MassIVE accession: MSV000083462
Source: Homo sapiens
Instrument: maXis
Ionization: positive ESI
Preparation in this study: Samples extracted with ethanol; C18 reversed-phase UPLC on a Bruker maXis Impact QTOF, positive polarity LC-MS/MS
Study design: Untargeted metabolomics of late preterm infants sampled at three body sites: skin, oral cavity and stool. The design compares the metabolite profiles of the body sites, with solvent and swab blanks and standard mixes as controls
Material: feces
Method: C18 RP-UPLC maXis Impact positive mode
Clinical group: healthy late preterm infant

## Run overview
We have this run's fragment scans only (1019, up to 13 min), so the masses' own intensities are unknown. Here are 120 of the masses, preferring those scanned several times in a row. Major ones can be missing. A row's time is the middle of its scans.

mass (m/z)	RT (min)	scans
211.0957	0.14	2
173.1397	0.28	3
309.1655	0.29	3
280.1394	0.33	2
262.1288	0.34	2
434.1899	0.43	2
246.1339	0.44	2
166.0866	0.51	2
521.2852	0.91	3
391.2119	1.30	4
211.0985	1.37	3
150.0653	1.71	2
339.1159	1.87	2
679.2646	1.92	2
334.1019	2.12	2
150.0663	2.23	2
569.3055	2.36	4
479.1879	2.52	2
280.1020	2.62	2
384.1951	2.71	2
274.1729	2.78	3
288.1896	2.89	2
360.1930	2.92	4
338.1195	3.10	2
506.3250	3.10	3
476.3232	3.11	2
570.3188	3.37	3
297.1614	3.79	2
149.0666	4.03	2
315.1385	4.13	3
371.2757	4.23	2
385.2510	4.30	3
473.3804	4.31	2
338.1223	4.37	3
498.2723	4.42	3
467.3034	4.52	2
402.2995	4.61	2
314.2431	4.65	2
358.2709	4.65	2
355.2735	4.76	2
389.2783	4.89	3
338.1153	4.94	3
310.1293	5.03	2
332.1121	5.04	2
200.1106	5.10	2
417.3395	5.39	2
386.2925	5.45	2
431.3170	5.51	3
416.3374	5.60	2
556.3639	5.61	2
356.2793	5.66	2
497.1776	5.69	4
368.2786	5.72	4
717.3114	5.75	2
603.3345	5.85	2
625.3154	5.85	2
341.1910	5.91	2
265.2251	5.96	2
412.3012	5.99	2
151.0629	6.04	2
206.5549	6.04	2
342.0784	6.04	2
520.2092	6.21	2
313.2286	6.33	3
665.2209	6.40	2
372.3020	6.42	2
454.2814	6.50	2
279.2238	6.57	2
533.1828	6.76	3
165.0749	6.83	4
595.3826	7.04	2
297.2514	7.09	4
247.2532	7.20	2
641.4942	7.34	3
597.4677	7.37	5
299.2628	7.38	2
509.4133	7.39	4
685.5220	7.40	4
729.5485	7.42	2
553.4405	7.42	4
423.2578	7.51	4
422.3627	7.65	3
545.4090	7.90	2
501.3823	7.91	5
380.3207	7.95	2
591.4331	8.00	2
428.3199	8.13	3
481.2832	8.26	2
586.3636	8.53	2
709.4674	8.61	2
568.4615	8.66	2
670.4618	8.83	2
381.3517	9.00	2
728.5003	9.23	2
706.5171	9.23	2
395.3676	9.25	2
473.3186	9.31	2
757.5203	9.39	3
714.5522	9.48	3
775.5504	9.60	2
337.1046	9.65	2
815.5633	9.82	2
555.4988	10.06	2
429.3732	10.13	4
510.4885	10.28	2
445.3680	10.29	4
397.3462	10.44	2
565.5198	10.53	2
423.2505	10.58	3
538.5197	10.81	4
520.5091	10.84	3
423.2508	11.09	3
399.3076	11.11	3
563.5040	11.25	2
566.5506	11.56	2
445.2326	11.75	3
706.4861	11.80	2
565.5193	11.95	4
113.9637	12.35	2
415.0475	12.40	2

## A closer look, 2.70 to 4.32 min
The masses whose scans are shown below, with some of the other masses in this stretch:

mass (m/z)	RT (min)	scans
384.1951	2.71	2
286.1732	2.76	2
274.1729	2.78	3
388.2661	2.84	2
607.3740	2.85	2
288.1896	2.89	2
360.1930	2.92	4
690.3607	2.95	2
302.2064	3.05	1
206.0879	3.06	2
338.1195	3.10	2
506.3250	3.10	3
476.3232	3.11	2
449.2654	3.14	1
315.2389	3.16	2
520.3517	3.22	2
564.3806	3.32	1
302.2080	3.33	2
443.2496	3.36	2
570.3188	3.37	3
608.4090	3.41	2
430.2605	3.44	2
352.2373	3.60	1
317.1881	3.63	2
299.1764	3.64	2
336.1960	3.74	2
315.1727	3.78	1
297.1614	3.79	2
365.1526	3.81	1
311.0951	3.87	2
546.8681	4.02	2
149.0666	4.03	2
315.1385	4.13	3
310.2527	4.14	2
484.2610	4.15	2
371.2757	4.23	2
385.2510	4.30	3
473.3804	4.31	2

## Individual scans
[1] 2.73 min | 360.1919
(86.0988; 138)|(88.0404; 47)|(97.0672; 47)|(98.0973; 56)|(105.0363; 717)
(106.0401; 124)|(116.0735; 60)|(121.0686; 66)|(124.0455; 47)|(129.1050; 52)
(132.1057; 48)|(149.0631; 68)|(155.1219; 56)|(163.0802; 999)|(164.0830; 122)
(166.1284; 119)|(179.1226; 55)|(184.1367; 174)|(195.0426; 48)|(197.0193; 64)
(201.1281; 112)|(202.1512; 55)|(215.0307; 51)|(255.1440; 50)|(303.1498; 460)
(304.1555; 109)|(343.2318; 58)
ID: Ion formula C19H26N3O4+; adduct and structure open. A better scan would help confirm this. Much of the strong signal is not assigned to this ion.

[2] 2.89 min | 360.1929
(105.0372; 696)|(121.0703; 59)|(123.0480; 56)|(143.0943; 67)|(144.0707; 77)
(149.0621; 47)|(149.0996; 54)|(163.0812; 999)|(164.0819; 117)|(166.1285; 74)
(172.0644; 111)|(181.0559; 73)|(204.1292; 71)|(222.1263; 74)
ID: Best ion formula, uncertain: C19H26N3O4+. This ion alone may not settle the call. Much of the strong signal is not assigned to this ion.

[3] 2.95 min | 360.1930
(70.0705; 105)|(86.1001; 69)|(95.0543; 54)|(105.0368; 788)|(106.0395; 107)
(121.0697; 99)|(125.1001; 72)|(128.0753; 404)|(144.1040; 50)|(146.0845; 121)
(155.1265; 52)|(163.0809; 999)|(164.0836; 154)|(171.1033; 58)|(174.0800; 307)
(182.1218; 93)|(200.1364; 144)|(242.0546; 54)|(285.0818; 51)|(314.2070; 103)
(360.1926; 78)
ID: Ion formula C19H26N3O4+; adduct and structure open. A better scan would help confirm this. Much of the strong signal is not assigned to this ion.

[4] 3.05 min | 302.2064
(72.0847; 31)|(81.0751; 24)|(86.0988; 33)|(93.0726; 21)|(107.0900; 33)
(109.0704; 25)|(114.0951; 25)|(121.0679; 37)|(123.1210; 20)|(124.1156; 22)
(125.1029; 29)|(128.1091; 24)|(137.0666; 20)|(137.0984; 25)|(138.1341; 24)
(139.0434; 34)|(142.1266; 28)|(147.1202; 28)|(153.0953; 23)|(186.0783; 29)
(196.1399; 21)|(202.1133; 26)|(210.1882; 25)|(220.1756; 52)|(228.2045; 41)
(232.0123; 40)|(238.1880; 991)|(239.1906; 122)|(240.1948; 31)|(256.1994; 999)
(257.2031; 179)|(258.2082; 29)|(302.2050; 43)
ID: Losses from the precursor: CH2O2 to 256.1994, CH2O2 + H2O to 238.1880.

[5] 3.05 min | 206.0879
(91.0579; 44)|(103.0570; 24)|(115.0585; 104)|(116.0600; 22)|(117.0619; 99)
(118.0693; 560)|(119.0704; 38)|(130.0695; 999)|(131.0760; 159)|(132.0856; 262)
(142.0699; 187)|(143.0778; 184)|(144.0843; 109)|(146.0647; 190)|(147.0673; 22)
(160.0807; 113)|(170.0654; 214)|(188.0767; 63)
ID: Losses from the precursor: 2 H2O to 170.0654, CH2O2 to 160.0807.

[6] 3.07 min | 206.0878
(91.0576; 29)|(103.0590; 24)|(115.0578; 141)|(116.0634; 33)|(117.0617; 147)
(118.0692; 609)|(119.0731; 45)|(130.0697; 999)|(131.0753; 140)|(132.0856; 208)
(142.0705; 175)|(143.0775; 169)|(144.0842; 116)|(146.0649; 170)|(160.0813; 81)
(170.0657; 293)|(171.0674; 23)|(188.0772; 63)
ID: Losses from the precursor: 2 H2O to 170.0657, CH2O2 + H2O to 142.0705.

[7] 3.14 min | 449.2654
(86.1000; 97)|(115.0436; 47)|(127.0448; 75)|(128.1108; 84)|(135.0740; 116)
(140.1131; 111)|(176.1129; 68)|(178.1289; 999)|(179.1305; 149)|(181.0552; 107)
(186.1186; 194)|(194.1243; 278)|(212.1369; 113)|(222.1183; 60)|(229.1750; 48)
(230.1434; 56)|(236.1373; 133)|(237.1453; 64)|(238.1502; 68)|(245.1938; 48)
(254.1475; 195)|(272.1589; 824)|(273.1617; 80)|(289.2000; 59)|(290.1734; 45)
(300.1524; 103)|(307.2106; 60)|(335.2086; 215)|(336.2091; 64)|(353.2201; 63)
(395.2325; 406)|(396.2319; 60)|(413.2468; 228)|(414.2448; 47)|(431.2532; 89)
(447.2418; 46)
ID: Losses from the precursor: 2 H2O to 413.2468, 3 H2O to 395.2325.

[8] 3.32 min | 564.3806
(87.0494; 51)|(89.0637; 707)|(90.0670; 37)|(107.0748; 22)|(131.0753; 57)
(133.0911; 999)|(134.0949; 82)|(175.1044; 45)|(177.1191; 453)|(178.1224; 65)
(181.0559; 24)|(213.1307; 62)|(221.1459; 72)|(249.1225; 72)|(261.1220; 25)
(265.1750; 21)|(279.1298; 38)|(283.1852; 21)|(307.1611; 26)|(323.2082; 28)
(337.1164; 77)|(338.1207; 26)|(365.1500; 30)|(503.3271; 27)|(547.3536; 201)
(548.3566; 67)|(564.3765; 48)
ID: Best ion formula, uncertain: C28H54NO10+. The call may need more than this one scan. Much of the strong signal is not assigned to this ion.

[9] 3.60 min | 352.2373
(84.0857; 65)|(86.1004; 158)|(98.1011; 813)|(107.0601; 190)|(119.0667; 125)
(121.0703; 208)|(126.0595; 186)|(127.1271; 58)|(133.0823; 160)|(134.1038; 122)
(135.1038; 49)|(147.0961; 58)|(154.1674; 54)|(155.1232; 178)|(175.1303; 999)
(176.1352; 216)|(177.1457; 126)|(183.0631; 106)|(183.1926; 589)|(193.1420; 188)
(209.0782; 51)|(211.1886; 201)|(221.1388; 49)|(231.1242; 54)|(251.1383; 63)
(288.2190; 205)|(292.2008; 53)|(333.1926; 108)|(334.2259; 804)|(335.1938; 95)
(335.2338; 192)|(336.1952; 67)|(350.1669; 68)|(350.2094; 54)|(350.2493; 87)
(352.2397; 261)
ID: Losses from the precursor: H2O to 334.2259, CH2O2 + H2O to 288.2190.

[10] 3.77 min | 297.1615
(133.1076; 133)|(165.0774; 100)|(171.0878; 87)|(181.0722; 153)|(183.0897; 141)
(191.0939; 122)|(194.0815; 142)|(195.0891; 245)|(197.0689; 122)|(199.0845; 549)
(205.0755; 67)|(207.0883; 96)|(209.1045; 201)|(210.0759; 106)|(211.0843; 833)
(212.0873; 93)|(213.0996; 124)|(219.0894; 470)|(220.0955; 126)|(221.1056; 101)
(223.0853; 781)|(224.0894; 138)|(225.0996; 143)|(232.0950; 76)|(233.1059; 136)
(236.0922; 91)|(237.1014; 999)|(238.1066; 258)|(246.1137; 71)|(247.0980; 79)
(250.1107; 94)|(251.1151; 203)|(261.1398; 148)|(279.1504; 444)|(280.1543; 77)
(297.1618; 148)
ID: Likely formula C18H20N2O2 ([M+H]+, ion C18H21N2O2+). Much of the strong signal is not assigned to this ion.

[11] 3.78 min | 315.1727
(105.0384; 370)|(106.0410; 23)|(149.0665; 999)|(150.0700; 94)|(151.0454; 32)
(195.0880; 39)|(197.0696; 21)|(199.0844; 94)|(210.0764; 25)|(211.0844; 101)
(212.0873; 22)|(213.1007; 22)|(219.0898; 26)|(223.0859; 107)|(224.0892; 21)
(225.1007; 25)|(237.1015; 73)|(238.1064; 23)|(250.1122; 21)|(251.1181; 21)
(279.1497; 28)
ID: Best ion formula, uncertain: C18H23N2O3+. This ion alone may not settle the call. Much of the strong signal is not assigned to this ion.

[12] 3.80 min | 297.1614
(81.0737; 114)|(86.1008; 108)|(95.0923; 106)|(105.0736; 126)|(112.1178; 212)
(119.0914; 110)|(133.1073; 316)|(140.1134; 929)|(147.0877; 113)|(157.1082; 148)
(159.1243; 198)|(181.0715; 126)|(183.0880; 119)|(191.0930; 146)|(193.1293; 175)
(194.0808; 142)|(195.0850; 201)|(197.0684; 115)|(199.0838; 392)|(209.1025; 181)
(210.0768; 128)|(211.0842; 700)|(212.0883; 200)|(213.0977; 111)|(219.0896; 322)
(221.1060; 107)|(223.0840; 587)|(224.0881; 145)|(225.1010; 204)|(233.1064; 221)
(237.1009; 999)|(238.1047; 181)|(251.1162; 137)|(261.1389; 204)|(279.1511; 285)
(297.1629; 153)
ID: Best ion formula, uncertain: C18H21N2O2+. Much of the strong signal is not assigned to this ion.

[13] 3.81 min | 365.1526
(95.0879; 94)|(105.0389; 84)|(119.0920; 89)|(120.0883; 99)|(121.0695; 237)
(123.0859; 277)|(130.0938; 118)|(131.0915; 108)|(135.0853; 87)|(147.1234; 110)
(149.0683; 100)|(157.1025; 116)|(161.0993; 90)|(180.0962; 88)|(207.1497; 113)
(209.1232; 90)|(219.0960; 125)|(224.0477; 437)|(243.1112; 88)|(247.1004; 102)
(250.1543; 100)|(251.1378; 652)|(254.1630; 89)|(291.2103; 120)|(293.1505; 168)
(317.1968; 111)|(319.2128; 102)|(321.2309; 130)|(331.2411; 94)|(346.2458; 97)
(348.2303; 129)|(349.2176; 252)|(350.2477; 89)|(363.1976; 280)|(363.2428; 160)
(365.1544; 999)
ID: Losses from the precursor: C6H10O4 to 219.0960. Small ions: 147.1234 C5H15N4O+.

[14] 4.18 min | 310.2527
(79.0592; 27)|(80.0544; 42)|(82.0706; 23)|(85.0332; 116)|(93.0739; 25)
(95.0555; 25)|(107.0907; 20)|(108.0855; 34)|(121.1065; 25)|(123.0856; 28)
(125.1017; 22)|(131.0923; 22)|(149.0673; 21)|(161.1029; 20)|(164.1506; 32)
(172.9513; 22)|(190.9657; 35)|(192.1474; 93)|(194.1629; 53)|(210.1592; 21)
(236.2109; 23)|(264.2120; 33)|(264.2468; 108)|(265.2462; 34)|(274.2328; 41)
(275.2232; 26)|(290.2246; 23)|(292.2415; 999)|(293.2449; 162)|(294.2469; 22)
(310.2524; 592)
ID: Losses from the precursor: H2O to 292.2415, CH2O2 to 264.2468.

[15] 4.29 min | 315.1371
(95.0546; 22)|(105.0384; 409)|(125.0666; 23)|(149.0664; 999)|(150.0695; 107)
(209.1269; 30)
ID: Best ion formula, uncertain: C17H19N2O4+. A better scan would help confirm this. Much of the strong signal is not assigned to this ion.

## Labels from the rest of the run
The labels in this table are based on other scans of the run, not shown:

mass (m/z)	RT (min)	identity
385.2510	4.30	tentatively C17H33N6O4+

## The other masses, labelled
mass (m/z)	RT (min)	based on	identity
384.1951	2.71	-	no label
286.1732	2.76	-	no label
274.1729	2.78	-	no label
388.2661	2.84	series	likely a PEG-type polymer or detergent, in a series with steps of C2H4O
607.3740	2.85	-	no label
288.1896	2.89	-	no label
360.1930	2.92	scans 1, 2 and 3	probably C19H26N3O4+ (the spectrum may be mixed)
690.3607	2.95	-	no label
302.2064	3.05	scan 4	no label
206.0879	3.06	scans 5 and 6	no label
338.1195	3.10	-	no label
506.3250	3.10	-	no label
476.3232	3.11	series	likely a PEG-type polymer or detergent, in a series with steps of C2H4O
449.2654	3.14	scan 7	no label
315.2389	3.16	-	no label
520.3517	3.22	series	likely a PEG-type polymer or detergent, in a series with steps of C2H4O
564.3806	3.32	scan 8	tentatively C28H54NO10+ (the spectrum may be mixed), in a PEG-type series, so probably a contaminant
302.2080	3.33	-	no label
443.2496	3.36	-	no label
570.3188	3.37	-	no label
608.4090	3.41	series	likely a PEG-type polymer or detergent, in a series with steps of C2H4O
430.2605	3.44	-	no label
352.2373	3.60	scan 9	no label
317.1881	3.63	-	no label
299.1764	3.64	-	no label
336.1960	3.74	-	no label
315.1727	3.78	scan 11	tentatively C18H23N2O3+ (the spectrum may be mixed)
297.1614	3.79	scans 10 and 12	probably C18H20N2O2 [M+H]+ (the spectrum may be mixed)
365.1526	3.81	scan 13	no label
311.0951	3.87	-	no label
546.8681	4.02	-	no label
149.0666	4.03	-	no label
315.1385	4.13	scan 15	tentatively C17H19N2O4+ (the spectrum may be mixed)
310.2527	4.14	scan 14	no label
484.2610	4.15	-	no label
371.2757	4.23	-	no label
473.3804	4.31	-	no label